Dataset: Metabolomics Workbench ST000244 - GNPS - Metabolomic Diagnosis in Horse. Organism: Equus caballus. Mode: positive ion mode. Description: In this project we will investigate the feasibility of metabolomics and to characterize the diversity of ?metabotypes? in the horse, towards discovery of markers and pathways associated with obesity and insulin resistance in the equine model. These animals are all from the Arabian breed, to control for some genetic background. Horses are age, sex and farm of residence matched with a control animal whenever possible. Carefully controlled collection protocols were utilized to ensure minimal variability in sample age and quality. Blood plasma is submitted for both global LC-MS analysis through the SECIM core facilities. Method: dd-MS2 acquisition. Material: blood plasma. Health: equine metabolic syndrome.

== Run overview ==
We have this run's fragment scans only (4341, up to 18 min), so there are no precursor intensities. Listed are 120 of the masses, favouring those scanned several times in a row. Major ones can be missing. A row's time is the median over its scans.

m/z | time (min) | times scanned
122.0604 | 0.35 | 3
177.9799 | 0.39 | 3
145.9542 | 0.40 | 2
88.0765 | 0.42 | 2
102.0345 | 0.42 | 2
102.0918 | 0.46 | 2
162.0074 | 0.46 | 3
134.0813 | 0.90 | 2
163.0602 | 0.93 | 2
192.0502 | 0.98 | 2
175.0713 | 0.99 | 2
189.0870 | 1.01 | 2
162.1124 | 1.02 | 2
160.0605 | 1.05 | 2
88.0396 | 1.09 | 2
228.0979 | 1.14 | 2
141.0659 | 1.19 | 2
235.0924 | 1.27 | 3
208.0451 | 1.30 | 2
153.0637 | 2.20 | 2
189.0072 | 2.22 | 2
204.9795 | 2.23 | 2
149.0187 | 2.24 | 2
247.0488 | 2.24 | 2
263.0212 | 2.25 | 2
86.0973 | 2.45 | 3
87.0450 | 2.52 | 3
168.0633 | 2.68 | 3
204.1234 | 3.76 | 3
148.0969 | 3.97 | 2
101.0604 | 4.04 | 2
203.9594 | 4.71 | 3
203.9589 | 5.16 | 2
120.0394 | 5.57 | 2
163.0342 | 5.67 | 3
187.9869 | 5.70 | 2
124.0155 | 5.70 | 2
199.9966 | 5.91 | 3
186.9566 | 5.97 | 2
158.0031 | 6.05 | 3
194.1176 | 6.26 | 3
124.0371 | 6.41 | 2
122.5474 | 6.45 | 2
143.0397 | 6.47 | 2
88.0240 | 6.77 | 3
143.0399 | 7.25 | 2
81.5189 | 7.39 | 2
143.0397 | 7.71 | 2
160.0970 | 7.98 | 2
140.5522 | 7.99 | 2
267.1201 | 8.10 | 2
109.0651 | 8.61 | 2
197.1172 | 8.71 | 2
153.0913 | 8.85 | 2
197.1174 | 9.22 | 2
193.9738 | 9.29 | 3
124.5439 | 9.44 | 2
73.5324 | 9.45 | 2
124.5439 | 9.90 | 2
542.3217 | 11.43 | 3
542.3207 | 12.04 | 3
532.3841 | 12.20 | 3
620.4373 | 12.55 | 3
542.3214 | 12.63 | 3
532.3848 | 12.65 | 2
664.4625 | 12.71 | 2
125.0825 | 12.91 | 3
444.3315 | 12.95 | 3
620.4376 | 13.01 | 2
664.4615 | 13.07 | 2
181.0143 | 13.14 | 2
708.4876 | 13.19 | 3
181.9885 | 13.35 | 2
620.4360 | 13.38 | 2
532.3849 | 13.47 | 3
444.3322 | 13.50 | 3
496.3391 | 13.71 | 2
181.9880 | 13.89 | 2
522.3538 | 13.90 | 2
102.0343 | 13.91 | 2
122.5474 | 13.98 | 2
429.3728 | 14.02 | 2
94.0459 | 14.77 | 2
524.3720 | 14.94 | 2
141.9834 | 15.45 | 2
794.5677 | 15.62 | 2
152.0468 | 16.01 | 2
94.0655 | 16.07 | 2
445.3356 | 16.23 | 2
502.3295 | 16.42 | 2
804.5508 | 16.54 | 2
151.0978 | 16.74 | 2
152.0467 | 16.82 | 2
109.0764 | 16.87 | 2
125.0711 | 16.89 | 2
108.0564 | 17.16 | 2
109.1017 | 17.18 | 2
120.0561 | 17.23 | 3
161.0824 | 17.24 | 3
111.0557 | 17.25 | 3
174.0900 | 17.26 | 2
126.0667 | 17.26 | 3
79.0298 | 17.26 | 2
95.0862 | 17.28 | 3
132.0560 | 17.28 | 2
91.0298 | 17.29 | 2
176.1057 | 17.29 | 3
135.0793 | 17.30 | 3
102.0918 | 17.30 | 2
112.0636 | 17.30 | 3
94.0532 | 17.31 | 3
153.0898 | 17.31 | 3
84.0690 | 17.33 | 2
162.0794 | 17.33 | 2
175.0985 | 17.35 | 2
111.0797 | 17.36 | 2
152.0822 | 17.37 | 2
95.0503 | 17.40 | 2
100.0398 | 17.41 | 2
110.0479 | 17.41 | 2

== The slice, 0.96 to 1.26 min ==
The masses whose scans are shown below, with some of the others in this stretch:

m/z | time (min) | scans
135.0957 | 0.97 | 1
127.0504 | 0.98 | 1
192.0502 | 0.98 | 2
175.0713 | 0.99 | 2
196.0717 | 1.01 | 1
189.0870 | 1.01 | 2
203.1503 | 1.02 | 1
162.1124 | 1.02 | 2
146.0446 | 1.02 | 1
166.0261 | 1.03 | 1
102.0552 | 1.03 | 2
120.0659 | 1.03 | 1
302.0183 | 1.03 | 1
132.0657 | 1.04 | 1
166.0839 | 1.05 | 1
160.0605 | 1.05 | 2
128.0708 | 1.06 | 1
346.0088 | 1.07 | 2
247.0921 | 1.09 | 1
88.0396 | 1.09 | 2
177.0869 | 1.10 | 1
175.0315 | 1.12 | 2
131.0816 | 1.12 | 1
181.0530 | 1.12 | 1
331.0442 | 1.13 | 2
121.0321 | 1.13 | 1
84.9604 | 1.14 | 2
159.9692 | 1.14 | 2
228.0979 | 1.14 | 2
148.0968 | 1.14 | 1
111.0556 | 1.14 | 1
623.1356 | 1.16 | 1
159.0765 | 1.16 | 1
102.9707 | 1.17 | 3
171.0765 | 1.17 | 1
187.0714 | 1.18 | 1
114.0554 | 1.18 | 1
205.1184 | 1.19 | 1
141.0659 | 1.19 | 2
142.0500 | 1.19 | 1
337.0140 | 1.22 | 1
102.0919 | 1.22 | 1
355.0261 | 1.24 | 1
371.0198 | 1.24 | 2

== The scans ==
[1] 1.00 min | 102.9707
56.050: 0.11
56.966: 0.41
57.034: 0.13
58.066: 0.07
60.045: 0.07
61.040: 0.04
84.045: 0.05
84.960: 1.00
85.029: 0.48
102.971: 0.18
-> Losses from the precursor: H2O to 84.960, CH2O2 to 56.966. Formula: undetermined. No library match.

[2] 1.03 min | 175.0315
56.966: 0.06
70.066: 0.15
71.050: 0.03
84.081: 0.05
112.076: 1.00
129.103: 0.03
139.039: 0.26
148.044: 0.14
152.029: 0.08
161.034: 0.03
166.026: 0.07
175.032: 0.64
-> Formula: undetermined. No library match.

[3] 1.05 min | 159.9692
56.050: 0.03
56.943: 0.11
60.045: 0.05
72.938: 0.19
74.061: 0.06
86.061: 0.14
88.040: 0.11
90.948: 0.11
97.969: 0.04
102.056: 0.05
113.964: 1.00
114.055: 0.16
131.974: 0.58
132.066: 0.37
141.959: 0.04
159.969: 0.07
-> Reads as inorganic or metal-containing ion.

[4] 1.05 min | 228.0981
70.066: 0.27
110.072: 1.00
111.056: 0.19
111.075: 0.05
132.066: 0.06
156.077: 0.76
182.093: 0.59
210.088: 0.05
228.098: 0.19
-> [M+H]+ of C9H13N3O4; probably 2-(1-carboxyethylamino)-3-(1H-imidazol-5-yl)propanoic acid, CC(NC(Cc1cnc[nH]1)C(=O)O)C(=O)O or a near isomer. Likely class: Carboxylic acids and derivatives.
Peaks:
  70.066 C4H8N+ loss of C5H6N2O4
  110.072 C5H8N3+ loss of C4H6O4
  111.056 C5H7N2O+ loss of C4H7NO3
  132.066 C5H10NO3+ loss of C4H4N2O
  156.077 C6H10N3O2+ loss of C3H4O2
  182.093 C8H12N3O2+ loss of CH2O2
  210.088 C9H12N3O3+ loss of H2O
  228.098 C9H14N3O4+ precursor

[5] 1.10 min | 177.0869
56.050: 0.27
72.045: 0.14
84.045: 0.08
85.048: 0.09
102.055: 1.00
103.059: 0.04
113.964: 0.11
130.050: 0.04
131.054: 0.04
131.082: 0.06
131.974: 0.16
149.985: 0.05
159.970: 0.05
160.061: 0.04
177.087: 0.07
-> [M+H]+ of C6H12N2O4; best candidate, uncertain: Ethylenediaminediacetic acid, O=C(O)CNCCNCC(=O)O. Likely class: Carboxylic acids and derivatives.
Ranked candidates for C6H12N2O4 [M+H]+:
  Ethylenediaminediacetic acid, O=C(O)CNCCNCC(=O)O, p=68%
  2-[2-aminoethyl(carboxymethyl)amino]acetic acid, NCCN(CC(=O)O)CC(=O)O, p=11%
  none of these, p=21%
Peaks:
  56.050 C3H6N+ loss of C3H7NO4
  72.045 C3H6NO+ loss of C3H7NO3
  84.045 C4H6NO+ loss of C2H7NO3
  102.055 C4H8NO2+ loss of C2H5NO2
  130.050 C5H8NO3+ loss of CH5NO
  131.082 C5H11N2O2+ loss of CH2O2
  177.087 C6H13N2O4+ precursor

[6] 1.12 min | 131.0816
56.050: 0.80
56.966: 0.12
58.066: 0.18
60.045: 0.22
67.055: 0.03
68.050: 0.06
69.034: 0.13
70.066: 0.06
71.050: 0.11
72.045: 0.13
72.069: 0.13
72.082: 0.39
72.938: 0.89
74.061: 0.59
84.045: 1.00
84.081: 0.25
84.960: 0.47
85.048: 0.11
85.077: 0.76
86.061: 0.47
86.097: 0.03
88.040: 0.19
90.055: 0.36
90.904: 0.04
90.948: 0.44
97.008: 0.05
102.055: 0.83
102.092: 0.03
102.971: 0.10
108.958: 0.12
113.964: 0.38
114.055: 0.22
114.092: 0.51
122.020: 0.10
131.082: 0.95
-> Composition C5H11N2O2+; not identified further.
Peaks:
  56.050 C3H6N+ loss of C2H5NO2
  58.066 C3H8N+ loss of C2H3NO2
  60.045 C2H6NO+ loss of C3H5NO
  68.050 C4H6N+ loss of CH5NO2
  69.034 C4H5O+ loss of CH6N2O
  70.066 C4H8N+ loss of CH3NO2
  71.050 C4H7O+ loss of CH4N2O
  72.045 C3H6NO+ loss of C2H5NO
  72.082 C4H10N+ loss of CHNO2
  74.061 C3H8NO+ loss of C2H3NO
  84.045 C4H6NO+ loss of CH5NO
  85.077 C4H9N2+ loss of CH2O2
  86.061 C4H8NO+ loss of CH3NO
  88.040 C3H6NO2+ loss of C2H5N
  90.055 C3H8NO2+ loss of C2H3N
  102.055 C4H8NO2+ loss of CH3N
  114.055 C5H8NO2+ loss of NH3
  131.082 C5H11N2O2+ precursor

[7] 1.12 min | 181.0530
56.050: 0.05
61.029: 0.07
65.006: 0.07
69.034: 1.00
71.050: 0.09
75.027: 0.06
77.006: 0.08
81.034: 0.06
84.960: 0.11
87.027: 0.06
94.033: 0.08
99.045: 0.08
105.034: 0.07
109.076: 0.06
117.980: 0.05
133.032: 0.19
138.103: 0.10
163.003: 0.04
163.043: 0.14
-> C6H13O4S+; most likely C6H12O4S as [M+H]+. No structure assigned.
Ranked candidates for C6H12O4S [M+H]+:
  C[S+]([O-])C=CC(O)C(O)CO (in silico), p=7%
  5-(hydroxymethyl)-3-methylsulfanyloxolane-2,4-diol, CSC1C(O)OC(CO)C1O, p=4%
  2-(hydroxymethyl)-4-methylsulfanyloxolane-3,4-diol, CSC1(O)COC(CO)C1O, p=3%
  none of these, p=86%
Peaks:
  61.029 C2H5O2+ loss of C4H8O2S
  65.006 CH5OS+ loss of C5H8O3
  69.034 C4H5O+
  71.050 C4H7O+ loss of C2H6O3S
  75.027 C3H7S+ loss of C3H6O4
  77.006 C2H5OS+ loss of C4H8O3
  81.034 C5H5O+
  87.027 C4H7S+ loss of C2H6O4
  99.045 C5H7O2+
  133.032 C5H9O2S+ loss of CH4O2
  163.043 C6H11O3S+ loss of H2O

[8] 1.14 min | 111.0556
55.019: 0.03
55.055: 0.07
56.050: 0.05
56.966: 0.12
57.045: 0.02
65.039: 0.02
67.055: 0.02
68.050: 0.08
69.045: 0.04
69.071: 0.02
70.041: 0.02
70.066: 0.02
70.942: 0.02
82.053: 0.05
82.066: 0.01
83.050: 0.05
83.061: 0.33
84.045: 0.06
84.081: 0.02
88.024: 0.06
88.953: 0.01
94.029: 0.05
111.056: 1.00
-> [M+H]+ of C5H6N2O; best candidate, uncertain: Imidazole-4-acetaldehyde, O=CCc1c[nH]cn1. Likely class: Azoles.
Ranked candidates for C5H6N2O [M+H]+:
  Imidazole-4-acetaldehyde, O=CCc1c[nH]cn1, p=64%
  1,2-dihydropyrazine-2-carbaldehyde, O=CC1C=NC=CN1, p=4%
  none of these, p=32%
Peaks:
  55.019 C3H3O+ loss of C2H4N2
  55.055 C4H7+ loss of CN2O
  56.050 C3H6N+ loss of C2HNO
  57.045 C2H5N2+ loss of C3H2O
  68.050 C4H6N+ loss of HNCO
  69.045 C3H5N2+ loss of C2H2O
  83.061 C4H7N2+ loss of CO
  84.045 C4H6NO+ loss of HCN
  94.029 C5H4NO+ loss of NH3
  111.056 C5H7N2O+ precursor

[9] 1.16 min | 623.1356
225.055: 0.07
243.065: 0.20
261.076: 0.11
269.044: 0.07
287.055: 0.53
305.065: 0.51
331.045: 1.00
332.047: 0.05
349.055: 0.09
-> Candidate ion formulas, none certain: C38H23O9+, score 0.17. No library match.

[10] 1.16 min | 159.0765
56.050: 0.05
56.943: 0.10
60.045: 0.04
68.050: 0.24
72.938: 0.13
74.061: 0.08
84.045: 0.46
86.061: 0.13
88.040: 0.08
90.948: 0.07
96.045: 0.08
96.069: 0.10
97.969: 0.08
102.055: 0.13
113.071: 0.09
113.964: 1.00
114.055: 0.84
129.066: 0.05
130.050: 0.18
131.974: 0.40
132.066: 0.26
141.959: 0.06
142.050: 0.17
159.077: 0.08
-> Comes out with scan 5, and together they fit one molecule, C6H12N2O4, as [M+H]+ there and [M+H-H2O]+ here. So this ion is probably C6H11N2O3+.
Peaks:
  56.050 C3H6N+ loss of C3H5NO3
  60.045 C2H6NO+ loss of C4H5NO2
  68.050 C4H6N+ loss of C2H5NO3
  74.061 C3H8NO+ loss of C3H3NO2
  84.045 C4H6NO+ loss of C2H5NO2
  86.061 C4H8NO+ loss of C2H3NO2
  88.040 C3H6NO2+ loss of C3H5NO
  96.045 C5H6NO+ loss of CH5NO2
  102.055 C4H8NO2+ loss of C2H3NO
  113.071 C5H9N2O+ loss of CH2O2
  114.055 C5H8NO2+ loss of CH3NO
  129.066 C5H9N2O2+ loss of CH2O
  130.050 C5H8NO3+ loss of CH3N
  132.066 C5H10NO3+ loss of HCN
  142.050 C6H8NO3+ loss of NH3
  159.077 C6H11N2O3+ precursor

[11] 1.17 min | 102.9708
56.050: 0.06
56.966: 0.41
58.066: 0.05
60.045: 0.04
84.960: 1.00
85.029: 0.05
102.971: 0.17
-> Probably not a sample metabolite as such: calcium adduct ion, CaC2H2NNa+.

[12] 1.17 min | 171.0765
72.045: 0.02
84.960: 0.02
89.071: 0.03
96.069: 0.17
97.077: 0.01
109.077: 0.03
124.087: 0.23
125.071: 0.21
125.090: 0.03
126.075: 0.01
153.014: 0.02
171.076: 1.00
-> Composition C7H11N2O3+; not identified further. Likely class: Azoles.
Peaks:
  72.045 C3H6NO+ loss of C4H5NO2
  89.071 C3H9N2O+ loss of C4H2O2
  97.077 C5H9N2+ loss of C2H2O3
  109.077 C6H9N2+ loss of CH2O3
  125.071 C6H9N2O+ loss of CH2O2
  171.076 C7H11N2O3+ precursor

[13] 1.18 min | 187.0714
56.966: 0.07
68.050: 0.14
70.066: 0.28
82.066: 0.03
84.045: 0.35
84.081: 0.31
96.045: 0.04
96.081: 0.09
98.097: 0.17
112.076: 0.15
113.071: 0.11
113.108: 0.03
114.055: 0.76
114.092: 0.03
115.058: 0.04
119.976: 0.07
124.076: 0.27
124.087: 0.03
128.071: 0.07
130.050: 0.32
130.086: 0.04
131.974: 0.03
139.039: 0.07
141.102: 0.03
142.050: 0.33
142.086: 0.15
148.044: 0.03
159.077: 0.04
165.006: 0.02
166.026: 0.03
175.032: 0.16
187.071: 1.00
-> Composition C7H11N2O4+; not identified further. Likely class: Carboxylic acids and derivatives.
Ranked candidates for C7H12N2O5 [M+H-H2O]+:
  5-amino-2-(carboxymethylamino)-5-oxopentanoic acid, NC(=O)CCC(NCC(=O)O)C(=O)O, p=13%
  2-[(2-amino-2-oxoethyl)amino]pentanedioic acid, NC(=O)CNC(CCC(=O)O)C(=O)O, p=3%
  none of these, p=84%
Peaks:
  68.050 C4H6N+ loss of C3H5NO4
  70.066 C4H8N+ loss of C3H3NO4
  84.045 C4H6NO+ loss of C3H5NO3
  84.081 C5H10N+ loss of C2HNO4
  96.045 C5H6NO+ loss of C2H5NO3
  96.081 C6H10N+ loss of CHNO4
  112.076 C6H10NO+ loss of CHNO3
  113.071 C5H9N2O+ loss of C2H2O3
  114.055 C5H8NO2+ loss of C2H3NO2
  128.071 C6H10NO2+ loss of CHNO2
  130.050 C5H8NO3+ loss of C2H3NO
  142.050 C6H8NO3+ loss of CH3NO
  159.077 C6H11N2O3+ loss of CO
  187.071 C7H11N2O4+ precursor

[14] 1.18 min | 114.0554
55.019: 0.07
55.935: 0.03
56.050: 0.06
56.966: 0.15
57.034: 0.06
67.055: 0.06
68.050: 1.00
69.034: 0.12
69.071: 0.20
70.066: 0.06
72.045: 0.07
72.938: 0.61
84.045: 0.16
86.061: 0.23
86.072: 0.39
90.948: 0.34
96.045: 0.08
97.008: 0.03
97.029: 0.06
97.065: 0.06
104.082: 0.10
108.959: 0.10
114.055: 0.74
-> Composition C5H8NO2+; not identified further.

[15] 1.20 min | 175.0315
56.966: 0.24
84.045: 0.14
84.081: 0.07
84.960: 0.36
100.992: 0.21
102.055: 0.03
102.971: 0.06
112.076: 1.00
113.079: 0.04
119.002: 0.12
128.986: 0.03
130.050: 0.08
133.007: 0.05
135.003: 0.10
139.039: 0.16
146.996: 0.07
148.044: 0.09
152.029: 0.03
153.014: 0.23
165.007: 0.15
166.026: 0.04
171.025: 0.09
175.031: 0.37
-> Low-mass fragments fit 130.050 C5H8NO3+. Formula: undetermined. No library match.

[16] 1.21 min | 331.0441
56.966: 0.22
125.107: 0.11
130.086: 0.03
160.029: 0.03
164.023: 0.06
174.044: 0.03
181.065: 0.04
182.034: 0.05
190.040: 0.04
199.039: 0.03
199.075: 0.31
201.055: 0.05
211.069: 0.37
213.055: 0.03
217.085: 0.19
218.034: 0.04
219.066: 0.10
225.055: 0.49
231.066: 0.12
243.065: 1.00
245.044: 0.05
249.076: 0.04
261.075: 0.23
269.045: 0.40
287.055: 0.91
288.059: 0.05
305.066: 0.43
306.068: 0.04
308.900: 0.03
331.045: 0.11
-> Losses from the precursor: CO2 to 287.055. Low-mass fragments fit 125.107 C7H13N2+. Candidate ion formulas, none certain: C10H12N4O7P+, score 0.32. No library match.

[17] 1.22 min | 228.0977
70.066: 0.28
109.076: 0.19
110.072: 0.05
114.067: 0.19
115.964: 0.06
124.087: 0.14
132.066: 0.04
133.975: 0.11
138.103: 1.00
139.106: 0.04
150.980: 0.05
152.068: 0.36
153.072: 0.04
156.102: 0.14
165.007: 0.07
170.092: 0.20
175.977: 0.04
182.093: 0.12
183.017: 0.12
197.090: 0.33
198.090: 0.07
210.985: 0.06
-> C9H14N3O4+; most likely C9H13N3O4 as [M+H]+. No structure assigned. Likely class: Carboxylic acids and derivatives.
Ranked candidates for C9H13N3O4 [M+H]+:
  O=C(O)CC(NCCc1c[nH]cn1)C(=O)O, p=8%
  Cn1cncc1CC(NCC(=O)O)C(=O)O (in silico), p=5%
  2-(1-carboxyethylamino)-3-(1H-imidazol-5-yl)propanoic acid, CC(NC(Cc1cnc[nH]1)C(=O)O)C(=O)O, p=3%
  Cn1cncc1CC(NC(=O)CO)C(=O)O (in silico), p=3%
  none of these, p=81%
Peaks:
  70.066 C4H8N+ loss of C5H6N2O4
  109.076 C6H9N2+ loss of C3H5NO4
  110.072 C5H8N3+ loss of C4H6O4
  114.067 C4H8N3O+ loss of C5H6O3
  124.087 C6H10N3+ loss of C3H4O4
  132.066 C5H10NO3+ loss of C4H4N2O
  138.103 C7H12N3+ loss of C2H2O4
  152.068 C3H10N3O4+ loss of C6H4
  156.102 C8H14NO2+ loss of CN2O2
  182.093 C8H12N3O2+ loss of CH2O2

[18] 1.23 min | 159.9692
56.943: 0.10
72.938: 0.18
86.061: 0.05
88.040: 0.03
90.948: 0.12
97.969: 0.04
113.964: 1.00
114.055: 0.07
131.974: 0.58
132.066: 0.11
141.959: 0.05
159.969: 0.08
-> Reads as inorganic or metal-containing ion.

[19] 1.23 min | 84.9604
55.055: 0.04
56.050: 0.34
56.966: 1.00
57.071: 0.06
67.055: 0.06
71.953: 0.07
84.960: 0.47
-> Losses from the precursor: CO to 56.966. Formula: undetermined. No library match.

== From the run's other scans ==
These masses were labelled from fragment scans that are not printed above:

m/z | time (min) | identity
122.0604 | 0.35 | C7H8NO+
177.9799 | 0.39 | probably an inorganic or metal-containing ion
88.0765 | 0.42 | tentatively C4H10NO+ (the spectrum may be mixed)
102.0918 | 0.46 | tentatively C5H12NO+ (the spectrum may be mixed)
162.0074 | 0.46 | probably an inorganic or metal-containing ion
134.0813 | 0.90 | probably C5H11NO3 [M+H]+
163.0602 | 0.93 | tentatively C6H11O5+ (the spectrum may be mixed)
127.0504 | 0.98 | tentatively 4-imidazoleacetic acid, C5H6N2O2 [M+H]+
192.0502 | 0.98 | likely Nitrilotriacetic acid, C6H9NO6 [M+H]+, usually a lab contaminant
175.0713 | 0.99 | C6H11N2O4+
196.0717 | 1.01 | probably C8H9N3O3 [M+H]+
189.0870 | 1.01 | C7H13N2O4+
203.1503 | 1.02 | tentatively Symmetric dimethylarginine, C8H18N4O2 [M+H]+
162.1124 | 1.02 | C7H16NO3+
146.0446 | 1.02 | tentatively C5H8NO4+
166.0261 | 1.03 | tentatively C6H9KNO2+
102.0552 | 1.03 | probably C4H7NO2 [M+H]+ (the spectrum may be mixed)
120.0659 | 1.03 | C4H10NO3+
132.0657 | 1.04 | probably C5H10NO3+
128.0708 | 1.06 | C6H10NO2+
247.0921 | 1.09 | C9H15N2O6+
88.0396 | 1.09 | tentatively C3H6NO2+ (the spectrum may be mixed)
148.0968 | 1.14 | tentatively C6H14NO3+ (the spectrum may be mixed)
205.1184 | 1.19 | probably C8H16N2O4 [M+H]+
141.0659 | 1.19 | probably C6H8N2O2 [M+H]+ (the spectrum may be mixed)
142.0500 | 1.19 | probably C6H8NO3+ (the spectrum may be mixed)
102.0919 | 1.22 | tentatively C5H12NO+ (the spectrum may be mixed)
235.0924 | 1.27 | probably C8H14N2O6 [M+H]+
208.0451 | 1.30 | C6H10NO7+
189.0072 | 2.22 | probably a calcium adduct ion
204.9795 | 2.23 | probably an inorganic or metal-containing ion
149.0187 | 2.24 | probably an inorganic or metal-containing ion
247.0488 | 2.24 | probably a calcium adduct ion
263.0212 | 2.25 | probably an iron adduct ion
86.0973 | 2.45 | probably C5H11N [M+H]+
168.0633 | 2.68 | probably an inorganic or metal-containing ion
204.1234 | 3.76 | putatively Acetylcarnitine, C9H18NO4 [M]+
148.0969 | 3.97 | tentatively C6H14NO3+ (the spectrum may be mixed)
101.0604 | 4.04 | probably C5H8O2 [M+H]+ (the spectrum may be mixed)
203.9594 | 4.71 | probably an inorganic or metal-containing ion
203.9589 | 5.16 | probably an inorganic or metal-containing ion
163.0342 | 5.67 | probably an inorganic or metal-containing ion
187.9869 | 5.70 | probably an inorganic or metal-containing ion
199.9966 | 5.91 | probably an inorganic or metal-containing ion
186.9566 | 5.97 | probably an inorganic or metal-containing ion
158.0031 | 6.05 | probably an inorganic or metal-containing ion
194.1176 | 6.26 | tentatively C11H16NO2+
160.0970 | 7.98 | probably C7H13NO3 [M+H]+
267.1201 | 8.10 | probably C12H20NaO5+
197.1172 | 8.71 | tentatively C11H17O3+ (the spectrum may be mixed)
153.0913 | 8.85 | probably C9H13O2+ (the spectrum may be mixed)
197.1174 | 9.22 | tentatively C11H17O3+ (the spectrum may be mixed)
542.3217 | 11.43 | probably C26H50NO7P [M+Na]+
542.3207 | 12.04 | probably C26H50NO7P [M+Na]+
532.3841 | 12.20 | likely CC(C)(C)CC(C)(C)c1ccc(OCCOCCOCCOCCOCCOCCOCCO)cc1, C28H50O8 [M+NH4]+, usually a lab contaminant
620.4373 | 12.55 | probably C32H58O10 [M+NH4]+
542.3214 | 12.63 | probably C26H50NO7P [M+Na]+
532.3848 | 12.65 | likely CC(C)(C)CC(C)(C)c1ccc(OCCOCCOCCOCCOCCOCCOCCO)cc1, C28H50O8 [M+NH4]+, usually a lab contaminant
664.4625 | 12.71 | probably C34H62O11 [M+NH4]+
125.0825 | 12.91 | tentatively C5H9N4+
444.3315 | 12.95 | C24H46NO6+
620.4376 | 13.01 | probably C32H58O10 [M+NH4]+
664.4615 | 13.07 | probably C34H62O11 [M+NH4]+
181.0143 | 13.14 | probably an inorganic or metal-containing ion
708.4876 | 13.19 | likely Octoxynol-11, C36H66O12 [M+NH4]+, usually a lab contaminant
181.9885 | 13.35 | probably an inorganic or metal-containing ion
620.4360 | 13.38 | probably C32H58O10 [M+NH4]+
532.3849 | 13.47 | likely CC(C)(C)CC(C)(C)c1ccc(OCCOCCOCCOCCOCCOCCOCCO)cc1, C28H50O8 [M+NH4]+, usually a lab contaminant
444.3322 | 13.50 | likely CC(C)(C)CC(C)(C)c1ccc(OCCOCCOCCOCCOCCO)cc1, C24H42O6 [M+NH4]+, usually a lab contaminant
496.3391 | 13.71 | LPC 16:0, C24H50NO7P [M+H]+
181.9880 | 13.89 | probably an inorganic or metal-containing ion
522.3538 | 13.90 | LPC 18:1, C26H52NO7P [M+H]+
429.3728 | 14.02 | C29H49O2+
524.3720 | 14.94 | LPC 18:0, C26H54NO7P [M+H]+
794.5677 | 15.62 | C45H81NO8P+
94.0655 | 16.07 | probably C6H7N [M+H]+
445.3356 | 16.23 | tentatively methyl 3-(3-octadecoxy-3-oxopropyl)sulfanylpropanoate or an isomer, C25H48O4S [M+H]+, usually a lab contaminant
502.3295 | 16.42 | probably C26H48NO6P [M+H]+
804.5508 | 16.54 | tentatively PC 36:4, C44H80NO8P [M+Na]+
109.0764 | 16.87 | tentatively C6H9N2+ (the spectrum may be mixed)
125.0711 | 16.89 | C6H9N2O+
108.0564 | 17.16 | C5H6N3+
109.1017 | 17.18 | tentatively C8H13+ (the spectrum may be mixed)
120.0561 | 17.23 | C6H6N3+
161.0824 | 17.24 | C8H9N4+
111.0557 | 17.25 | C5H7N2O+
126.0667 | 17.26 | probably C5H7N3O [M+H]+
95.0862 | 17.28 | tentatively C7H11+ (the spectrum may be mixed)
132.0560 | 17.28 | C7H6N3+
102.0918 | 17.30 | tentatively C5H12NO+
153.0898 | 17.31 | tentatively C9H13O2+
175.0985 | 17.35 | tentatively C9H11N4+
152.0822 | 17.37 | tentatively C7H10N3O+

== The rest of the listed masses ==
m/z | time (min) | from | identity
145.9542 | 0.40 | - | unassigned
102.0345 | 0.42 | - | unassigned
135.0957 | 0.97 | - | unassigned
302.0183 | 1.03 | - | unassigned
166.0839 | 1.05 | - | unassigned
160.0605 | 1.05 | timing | probably [M+H-NH3]+ of the molecule that gives 177.0869 (tentatively Ethylenediaminediacetic acid)
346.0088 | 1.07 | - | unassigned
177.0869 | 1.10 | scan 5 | tentatively Ethylenediaminediacetic acid, C6H12N2O4 [M+H]+
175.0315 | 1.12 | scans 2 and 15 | unassigned
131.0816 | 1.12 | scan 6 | C5H11N2O2+
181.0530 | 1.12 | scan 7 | probably C6H12O4S [M+H]+
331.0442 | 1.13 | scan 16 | unassigned
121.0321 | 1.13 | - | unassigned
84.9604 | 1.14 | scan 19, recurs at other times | unassigned (perhaps background, or a peak's tail)
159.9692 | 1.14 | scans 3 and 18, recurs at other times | probably an inorganic or metal-containing ion (perhaps background, or a peak's tail)
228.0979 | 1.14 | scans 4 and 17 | likely 2-(1-carboxyethylamino)-3-(1H-imidazol-5-yl)propanoic acid or an isomer, C9H13N3O4 [M+H]+
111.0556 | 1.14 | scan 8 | tentatively Imidazole-4-acetaldehyde, C5H6N2O [M+H]+
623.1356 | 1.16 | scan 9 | unassigned
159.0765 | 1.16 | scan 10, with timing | probably [M+H-H2O]+ of the molecule that gives 177.0869 (tentatively Ethylenediaminediacetic acid)
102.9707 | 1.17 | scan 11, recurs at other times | probably a calcium adduct ion (perhaps background, or a peak's tail)
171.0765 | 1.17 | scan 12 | C7H11N2O3+
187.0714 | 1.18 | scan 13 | C7H11N2O4+
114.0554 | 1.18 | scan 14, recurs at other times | probably C5H8NO2+ (perhaps background, or a peak's tail)
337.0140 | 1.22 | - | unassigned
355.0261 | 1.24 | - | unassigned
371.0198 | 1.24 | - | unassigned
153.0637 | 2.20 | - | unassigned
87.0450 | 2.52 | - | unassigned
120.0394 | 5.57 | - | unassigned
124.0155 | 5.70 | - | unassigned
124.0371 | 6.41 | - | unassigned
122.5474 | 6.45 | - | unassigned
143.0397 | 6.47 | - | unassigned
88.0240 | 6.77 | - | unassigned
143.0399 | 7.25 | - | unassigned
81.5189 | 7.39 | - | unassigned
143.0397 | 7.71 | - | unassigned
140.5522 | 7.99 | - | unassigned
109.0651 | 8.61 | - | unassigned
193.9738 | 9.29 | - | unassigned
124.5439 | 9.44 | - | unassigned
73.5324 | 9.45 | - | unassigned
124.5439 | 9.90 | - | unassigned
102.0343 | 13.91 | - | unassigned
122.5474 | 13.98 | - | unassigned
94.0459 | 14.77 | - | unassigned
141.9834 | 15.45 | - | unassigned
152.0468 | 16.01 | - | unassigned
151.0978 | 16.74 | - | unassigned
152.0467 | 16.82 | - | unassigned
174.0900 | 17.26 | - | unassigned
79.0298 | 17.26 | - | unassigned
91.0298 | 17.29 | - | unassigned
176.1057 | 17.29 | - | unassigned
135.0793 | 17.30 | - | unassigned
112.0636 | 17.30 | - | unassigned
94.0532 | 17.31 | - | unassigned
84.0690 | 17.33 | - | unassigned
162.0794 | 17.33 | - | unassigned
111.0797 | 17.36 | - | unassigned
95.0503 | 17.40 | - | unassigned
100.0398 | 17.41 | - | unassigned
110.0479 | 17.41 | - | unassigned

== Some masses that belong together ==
- At 1.10 min, 3 masses probably come from one molecule, tentatively Ethylenediaminediacetic acid (C6H12N2O4): 177.0869 [M+H]+, 159.0765 [M+H-H2O]+ and 160.0605 [M+H-NH3]+.